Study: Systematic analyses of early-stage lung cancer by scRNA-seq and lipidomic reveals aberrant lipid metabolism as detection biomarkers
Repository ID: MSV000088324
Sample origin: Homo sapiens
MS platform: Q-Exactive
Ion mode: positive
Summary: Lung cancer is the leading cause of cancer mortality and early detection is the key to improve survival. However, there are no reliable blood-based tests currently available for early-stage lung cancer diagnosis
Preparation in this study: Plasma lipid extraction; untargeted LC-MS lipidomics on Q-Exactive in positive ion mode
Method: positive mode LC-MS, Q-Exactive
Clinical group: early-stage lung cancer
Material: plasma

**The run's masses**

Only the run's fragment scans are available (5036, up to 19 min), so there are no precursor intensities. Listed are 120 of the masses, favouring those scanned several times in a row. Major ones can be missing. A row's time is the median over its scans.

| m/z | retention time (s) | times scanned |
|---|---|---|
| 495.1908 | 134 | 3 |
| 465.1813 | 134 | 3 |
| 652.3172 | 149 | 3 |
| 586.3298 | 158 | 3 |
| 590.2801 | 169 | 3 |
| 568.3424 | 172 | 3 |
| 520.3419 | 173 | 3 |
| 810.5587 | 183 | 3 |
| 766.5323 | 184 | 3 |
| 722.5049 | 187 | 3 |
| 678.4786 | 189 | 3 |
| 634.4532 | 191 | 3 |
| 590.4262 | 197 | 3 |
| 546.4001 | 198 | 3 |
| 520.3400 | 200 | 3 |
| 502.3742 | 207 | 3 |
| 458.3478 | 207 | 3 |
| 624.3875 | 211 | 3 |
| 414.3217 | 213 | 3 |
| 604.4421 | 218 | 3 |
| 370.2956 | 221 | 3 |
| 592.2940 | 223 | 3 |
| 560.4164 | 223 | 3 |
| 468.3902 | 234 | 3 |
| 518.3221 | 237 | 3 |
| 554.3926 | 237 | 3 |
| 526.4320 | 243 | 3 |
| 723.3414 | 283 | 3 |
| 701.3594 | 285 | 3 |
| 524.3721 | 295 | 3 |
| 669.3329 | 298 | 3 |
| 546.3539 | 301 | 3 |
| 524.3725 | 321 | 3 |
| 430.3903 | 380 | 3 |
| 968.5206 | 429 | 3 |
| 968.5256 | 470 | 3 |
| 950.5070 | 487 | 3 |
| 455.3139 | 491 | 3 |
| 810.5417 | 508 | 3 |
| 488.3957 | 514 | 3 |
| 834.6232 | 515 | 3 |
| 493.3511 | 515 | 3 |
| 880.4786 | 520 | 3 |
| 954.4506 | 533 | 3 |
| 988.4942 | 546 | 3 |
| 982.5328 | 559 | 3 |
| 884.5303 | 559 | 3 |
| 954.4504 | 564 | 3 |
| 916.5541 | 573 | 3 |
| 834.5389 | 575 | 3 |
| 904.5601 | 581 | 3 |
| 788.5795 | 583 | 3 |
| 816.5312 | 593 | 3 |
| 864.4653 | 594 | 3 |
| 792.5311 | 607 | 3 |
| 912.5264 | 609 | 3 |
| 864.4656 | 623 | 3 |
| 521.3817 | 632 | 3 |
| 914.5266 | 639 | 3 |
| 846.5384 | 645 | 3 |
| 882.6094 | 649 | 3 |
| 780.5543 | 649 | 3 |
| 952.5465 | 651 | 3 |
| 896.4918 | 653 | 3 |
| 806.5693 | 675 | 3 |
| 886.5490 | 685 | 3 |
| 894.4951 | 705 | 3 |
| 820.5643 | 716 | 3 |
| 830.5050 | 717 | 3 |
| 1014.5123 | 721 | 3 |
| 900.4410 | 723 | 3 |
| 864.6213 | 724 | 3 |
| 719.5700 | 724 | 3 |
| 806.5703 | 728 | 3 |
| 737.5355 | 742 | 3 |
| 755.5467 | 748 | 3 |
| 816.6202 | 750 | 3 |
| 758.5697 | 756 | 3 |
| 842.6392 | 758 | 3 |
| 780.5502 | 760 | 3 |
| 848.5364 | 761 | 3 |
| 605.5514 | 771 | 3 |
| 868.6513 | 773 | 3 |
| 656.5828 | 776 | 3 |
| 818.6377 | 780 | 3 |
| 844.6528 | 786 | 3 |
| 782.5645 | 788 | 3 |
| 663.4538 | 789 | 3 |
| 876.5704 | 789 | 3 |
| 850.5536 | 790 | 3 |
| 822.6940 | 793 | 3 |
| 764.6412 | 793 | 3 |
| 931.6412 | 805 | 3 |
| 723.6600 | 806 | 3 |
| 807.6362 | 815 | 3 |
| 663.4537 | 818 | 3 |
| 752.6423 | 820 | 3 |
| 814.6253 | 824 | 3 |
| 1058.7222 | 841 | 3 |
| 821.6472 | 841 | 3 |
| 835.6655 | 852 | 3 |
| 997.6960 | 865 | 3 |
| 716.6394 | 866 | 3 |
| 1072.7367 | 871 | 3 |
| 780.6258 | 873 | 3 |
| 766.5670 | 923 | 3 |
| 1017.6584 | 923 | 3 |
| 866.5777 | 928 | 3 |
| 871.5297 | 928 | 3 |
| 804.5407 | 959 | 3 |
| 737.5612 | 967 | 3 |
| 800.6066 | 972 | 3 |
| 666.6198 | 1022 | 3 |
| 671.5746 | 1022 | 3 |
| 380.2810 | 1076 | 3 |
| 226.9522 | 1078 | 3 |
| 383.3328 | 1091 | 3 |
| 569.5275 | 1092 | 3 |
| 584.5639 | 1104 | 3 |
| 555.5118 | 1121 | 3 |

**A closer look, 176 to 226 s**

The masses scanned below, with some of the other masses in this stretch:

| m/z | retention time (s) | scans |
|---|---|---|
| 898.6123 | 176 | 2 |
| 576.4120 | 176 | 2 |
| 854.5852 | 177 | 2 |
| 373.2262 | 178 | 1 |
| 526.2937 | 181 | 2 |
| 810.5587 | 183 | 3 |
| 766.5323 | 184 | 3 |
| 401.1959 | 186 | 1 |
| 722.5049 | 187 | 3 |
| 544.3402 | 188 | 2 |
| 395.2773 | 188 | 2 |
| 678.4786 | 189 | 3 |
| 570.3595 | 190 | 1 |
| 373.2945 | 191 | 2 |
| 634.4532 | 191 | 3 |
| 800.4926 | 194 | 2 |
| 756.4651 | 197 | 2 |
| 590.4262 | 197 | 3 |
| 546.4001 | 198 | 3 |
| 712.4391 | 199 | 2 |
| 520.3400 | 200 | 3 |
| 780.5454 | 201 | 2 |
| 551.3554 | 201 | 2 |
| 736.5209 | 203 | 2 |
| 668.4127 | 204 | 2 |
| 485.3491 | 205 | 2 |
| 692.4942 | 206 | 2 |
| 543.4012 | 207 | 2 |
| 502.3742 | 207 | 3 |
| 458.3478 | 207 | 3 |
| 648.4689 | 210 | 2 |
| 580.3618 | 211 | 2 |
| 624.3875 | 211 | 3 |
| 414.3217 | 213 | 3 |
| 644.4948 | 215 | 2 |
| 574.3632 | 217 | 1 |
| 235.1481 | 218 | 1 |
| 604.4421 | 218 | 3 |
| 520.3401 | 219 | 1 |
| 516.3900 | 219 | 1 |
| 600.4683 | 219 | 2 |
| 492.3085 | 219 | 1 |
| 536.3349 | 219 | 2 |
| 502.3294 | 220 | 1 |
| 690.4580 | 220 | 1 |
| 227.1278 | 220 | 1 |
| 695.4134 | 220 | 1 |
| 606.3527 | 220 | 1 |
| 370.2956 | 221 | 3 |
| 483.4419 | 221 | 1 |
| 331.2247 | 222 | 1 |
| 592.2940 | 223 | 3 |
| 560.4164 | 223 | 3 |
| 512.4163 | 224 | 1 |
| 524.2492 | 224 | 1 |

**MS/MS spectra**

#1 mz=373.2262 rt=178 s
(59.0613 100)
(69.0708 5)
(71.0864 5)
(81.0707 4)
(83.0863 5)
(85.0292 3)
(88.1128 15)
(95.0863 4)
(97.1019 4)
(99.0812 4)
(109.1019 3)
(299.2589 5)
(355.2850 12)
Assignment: Ion formula C18H34N2O4P+; adduct and structure open. Another ion of the same compound would help confirm this.

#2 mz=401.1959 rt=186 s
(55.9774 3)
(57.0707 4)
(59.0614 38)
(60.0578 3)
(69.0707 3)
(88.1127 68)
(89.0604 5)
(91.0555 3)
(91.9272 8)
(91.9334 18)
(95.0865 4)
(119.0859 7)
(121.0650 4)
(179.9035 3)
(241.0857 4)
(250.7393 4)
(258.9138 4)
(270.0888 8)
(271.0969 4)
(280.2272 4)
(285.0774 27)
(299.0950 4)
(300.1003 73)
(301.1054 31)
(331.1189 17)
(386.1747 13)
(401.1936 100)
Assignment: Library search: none. No formula scored well. Fragments with one fitting formula: 119.0859 C9H11+, 95.0865 C7H11+, 89.0604 C4H9O2+, 88.1127 C5H14N+, 59.0614 C2H7N2+.

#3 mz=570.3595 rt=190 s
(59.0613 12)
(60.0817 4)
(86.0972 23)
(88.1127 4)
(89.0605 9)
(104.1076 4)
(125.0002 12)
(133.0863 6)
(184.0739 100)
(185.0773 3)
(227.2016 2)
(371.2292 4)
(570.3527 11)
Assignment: Assigned ions: 184.0739 C5H15NO4P+, 125.0002 C2H6O4P+, 86.0972 C5H12N+. Ion formula C30H53NO7P+; adduct and structure open. Likely class: Glycerophospholipids.

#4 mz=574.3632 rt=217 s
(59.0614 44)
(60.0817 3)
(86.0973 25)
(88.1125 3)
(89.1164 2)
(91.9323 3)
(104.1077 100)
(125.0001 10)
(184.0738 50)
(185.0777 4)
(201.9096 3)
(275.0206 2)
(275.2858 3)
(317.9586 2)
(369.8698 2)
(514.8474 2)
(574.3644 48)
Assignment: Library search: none. No formula scored well. Fragments with one fitting formula: 104.1077 C5H14NO+, 86.0973 C5H12N+, 59.0614 C2H7N2+. Often a marker: 104.1077 (choline); isomers are possible.

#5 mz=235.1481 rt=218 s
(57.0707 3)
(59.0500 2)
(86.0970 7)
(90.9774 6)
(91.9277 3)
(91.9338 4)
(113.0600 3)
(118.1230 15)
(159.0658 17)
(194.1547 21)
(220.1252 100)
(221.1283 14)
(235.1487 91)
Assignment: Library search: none. No formula scored well. Fragments with one fitting formula: 118.1230 C6H16NO+, 86.0970 C5H12N+.

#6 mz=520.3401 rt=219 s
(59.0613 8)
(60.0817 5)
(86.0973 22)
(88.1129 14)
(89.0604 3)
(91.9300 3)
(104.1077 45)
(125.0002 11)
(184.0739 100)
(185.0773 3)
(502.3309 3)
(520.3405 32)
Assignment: Assigned ions: 184.0739 C5H15NO4P+, 104.1077 C5H14NO+, 86.0973 C5H12N+. Lipid: LPC 18:2 (C26H50NO7P, [M+H]+).

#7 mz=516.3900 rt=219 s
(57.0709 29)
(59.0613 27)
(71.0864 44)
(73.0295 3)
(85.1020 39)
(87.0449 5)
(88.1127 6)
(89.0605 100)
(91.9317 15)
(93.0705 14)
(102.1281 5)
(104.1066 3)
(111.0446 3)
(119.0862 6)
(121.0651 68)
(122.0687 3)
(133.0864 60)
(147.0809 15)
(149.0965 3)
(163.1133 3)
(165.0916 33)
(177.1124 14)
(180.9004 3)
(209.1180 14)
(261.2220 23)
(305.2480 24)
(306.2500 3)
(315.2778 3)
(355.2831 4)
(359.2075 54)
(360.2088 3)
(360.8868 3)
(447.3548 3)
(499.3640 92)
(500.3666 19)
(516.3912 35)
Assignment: Assigned ions: 499.3640 C28H51O7+, 359.2075 C18H31O7+, 165.0916 C10H13O2+, 121.0651 C8H9O+, 85.1020 C6H13+, 71.0864 C5H11+. [M+NH4]+ of C28H50O7; a weak lead is CCCCCCCCCCc1ccc(OCCOCCOCCOCCOCCOCCO)cc1 or something close to it.
Possible structures for C28H50O7 [M+NH4]+ (probability):
  CCCCCCCCCCc1ccc(OCCOCCOCCOCCOCCOCCO)cc1 0.30
  CCCCCCCC(C)(C)c1ccc(OCCOCCOCCOCCOCCOCCO)cc1 (in silico) 0.03
  not listed 0.67

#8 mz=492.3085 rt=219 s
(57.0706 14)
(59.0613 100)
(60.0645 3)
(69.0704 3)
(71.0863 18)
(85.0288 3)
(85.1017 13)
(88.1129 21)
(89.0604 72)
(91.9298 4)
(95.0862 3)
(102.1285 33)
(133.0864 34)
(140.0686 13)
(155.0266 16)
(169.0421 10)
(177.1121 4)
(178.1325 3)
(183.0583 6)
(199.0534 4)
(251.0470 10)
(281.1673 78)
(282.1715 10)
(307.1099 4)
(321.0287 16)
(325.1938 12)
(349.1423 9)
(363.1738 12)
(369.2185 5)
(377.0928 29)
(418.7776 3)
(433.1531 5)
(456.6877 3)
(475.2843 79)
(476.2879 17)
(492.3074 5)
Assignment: Tentative composition C25H47ClNO6+.

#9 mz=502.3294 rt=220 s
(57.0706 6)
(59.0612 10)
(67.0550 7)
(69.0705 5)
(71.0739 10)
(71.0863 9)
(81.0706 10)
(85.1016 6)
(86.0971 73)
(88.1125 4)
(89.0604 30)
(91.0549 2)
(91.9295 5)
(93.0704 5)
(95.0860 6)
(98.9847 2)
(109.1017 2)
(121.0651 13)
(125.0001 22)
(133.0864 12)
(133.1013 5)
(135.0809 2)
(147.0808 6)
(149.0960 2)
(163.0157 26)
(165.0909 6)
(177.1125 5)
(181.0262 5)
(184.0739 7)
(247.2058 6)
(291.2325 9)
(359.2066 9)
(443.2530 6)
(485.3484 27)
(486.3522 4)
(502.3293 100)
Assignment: Elutes with scan 6, and the two masses fit one molecule, C26H50NO7P, as [M+H]+ there and [M+H-H2O]+ here. So this ion is probably C26H49NO6P+.

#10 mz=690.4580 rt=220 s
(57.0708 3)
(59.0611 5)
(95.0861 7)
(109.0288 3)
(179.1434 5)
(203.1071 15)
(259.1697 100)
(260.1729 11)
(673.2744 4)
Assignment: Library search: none. No formula scored well. Fragments with one fitting formula: 95.0861 C7H11+, 59.0611 C2H7N2+.

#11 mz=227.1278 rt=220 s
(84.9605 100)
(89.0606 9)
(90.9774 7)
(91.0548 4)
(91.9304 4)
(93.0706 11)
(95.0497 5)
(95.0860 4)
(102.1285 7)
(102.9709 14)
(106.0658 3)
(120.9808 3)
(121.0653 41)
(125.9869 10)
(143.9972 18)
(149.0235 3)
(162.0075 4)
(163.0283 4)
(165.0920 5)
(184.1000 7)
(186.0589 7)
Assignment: Tentative composition C12H19O4+. Some main peaks are unassigned, so the spectrum may be mixed.

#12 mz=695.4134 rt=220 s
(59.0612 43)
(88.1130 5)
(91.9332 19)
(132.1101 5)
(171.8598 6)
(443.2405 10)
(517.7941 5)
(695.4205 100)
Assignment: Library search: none. No formula scored well. Fragments with one fitting formula: 88.1130 C5H14N+, 59.0612 C2H7N2+.

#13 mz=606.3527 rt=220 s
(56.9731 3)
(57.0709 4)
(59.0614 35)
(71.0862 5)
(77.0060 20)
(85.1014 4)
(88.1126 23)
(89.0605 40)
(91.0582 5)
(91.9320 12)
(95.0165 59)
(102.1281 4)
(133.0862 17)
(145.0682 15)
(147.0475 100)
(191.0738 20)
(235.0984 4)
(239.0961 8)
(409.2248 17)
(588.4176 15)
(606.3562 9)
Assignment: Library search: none. No formula scored well. Fragments with one fitting formula: 89.0605 C4H9O2+, 88.1126 C5H14N+, 71.0862 C5H11+, 59.0614 C2H7N2+. Often a marker: 89.0605 (polyethylene glycol unit); isomers are possible.

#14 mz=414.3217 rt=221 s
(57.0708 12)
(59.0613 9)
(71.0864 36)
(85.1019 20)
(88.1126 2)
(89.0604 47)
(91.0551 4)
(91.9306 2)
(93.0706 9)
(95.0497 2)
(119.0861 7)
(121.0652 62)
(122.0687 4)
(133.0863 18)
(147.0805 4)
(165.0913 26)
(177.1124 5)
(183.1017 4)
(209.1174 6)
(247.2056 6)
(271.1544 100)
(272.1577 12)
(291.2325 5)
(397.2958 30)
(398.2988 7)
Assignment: Fragment formulas: 397.2958 C23H41O5+, 271.1544 C14H23O5+, 165.0913 C10H13O2+, 121.0652 C8H9O+, 85.1019 C6H13+, 71.0864 C5H11+. C23H44NO5+; most likely C23H40O5 as [M+NH4]+. No structure assigned.

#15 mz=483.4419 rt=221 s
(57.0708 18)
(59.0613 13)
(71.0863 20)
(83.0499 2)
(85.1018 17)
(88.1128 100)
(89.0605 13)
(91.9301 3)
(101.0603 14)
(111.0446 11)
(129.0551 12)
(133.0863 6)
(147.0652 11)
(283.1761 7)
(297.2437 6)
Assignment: C30H59O4+; most likely C30H58O4 as [M+H]+. No structure assigned. Likely class: Fatty Acyls. This scan alone may not settle the call.
Possible structures for C30H58O4 [M+H]+ (probability):
  bis(10-methylundecyl) hexanedioate, CC(C)CCCCCCCCCOC(=O)CCCCC(=O)OCCCCCCCCCC(C)C 0.21
  didodecyl hexanedioate, CCCCCCCCCCCCOC(=O)CCCCC(=O)OCCCCCCCCCCCC 0.08
  bis(2-ethyldecyl) hexanedioate, CCCCCCCCC(CC)COC(=O)CCCCC(=O)OCC(CC)CCCCCCCC 0.04
  bis(2-butyloctyl) hexanedioate, CCCCCCC(CCCC)COC(=O)CCCCC(=O)OCC(CCCC)CCCCCC 0.04
  not listed 0.63

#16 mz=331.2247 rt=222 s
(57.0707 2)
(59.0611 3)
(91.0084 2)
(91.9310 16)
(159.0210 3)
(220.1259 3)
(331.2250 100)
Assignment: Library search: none. No formula scored well. Fragments with one fitting formula: 59.0611 C2H7N2+, 57.0707 C4H9+.

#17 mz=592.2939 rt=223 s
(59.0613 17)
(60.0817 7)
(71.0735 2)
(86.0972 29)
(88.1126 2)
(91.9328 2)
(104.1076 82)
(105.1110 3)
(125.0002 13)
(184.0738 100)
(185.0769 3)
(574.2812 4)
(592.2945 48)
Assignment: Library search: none. No formula scored well. Fragments with one fitting formula: 104.1076 C5H14NO+, 86.0972 C5H12N+, 60.0817 C3H10N+, 59.0613 C2H7N2+. Often a marker: 104.1076 (choline); isomers are possible.

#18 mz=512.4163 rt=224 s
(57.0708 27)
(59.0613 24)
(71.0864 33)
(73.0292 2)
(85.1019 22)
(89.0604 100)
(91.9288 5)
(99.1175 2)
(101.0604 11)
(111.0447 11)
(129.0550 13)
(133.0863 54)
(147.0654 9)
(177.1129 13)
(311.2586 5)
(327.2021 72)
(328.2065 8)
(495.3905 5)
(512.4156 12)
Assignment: Assigned product ions: 327.2021 C14H31O8+, 133.0863 C6H13O3+, 89.0604 C4H9O2+. [M+NH4]+ of C26H54O8; a weak lead is Dodecylheptaglycol, CCCCCCCCCCCCOCCOCCOCCOCCOCCOCCOCCO or something close to it. Likely class: Organooxygen compounds.

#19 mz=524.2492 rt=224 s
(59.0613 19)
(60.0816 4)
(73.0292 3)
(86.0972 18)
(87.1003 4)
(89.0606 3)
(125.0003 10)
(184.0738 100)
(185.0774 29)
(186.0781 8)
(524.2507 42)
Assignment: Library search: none. No formula scored well. Fragments with one fitting formula: 86.0972 C5H12N+, 59.0613 C2H7N2+.

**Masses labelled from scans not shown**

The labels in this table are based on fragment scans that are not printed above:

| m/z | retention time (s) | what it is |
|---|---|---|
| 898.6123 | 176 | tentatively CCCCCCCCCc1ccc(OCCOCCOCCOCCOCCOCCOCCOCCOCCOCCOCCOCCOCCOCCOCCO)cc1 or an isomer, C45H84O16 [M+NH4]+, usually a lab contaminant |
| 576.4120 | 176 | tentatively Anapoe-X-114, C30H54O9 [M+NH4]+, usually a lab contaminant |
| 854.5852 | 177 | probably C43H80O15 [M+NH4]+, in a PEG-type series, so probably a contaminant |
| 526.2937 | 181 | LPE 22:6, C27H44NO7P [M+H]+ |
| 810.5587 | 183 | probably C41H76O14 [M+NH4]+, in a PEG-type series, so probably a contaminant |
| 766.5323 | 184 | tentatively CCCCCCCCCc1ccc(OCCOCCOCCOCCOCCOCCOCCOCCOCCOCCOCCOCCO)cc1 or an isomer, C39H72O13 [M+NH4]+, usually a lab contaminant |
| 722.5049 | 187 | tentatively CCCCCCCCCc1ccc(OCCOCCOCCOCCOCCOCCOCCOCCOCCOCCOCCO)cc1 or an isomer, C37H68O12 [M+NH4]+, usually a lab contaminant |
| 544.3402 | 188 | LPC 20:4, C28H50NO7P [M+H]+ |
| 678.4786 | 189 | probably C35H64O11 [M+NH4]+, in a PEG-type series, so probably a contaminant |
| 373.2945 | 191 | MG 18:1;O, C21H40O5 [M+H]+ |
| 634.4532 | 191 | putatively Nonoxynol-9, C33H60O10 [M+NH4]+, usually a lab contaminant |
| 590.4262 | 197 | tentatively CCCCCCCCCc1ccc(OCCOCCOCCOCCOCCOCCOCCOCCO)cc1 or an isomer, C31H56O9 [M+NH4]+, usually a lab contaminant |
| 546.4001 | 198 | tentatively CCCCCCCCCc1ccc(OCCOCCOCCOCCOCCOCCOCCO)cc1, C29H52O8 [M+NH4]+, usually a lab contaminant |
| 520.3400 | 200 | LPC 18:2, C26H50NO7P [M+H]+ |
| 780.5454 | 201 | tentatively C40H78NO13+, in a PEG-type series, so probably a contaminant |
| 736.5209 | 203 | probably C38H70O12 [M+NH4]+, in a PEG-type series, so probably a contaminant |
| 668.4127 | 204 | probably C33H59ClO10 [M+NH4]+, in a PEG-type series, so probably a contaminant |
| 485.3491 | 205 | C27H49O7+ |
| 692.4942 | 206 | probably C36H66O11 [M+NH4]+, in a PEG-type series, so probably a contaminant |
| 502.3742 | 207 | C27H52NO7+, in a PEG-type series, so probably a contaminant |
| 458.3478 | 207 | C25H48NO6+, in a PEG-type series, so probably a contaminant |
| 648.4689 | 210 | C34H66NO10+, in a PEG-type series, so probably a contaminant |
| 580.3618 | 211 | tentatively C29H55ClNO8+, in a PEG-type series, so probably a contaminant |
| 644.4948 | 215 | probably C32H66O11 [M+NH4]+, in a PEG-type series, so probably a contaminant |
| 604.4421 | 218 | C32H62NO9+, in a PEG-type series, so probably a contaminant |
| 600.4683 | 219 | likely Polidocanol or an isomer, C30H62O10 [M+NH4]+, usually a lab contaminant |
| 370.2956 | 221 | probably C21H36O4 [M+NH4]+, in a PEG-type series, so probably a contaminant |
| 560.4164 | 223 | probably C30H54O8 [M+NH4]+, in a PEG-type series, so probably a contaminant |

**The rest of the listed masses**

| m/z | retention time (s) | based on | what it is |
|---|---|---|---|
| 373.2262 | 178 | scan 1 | probably C18H34N2O4P+ |
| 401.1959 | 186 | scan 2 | not assigned |
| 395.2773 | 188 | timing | probably [M+Na]+ of the molecule that gives 373.2945 (MG 18:1;O) |
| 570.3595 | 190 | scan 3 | C30H53NO7P+ |
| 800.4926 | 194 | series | probably an ethoxylated polymer, one of a series 44.026 Da apart in neutral mass |
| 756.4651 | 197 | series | probably an ethoxylated polymer, one of a series 44.026 Da apart in neutral mass |
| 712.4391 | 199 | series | probably an ethoxylated polymer, one of a series 44.026 Da apart in neutral mass |
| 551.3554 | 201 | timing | probably [M+Na]+ of the molecule that gives 546.4001 (tentatively CCCCCCCCCc1ccc(OCCOCCOCCOCCOCCOCCOCCO)cc1), usually a lab contaminant |
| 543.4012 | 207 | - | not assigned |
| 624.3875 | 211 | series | probably an ethoxylated polymer, one of a series 44.026 Da apart in neutral mass |
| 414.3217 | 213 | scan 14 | probably C23H40O5 [M+NH4]+, in a PEG-type series, so probably a contaminant |
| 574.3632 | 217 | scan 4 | not assigned |
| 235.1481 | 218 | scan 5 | not assigned |
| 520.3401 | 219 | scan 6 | LPC 18:2, C26H50NO7P [M+H]+ |
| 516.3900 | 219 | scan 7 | tentatively CCCCCCCCCCc1ccc(OCCOCCOCCOCCOCCOCCO)cc1 or an isomer, C28H50O7 [M+NH4]+, usually a lab contaminant |
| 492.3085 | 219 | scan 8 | tentatively C25H47ClNO6+, in a PEG-type series, so probably a contaminant |
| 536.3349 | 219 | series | probably an ethoxylated polymer, one of a series 44.026 Da apart in neutral mass |
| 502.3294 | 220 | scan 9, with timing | probably [M+H-H2O]+ of the molecule that gives 520.3401 (LPC 18:2) |
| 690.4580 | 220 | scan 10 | not assigned |
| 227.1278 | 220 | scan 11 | tentatively C12H19O4+ (the spectrum may be mixed) |
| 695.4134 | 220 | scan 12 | not assigned |
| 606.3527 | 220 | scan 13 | not assigned |
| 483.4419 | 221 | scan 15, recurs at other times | probably C30H58O4 [M+H]+ (perhaps background, or a peak's tail) |
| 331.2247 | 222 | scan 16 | not assigned |
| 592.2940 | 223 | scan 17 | not assigned |
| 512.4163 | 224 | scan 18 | tentatively Dodecylheptaglycol or an isomer, C26H54O8 [M+NH4]+, usually a lab contaminant |
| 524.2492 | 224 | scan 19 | not assigned |

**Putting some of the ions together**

- At 191 s, 2 masses probably come from one molecule, MG 18:1;O (C21H40O5): 373.2945 [M+H]+ and 395.2773 [M+Na]+.
- At 198 s, 2 masses probably come from one molecule, tentatively CCCCCCCCCc1ccc(OCCOCCOCCOCCOCCOCCOCCO)cc1 (C29H52O8), usually a lab contaminant: 546.4001 [M+NH4]+ and 551.3554 [M+Na]+.
- At 219 s, 2 masses probably come from one molecule, LPC 18:2 (C26H50NO7P): 520.3401 [M+H]+ and 502.3294 [M+H-H2O]+.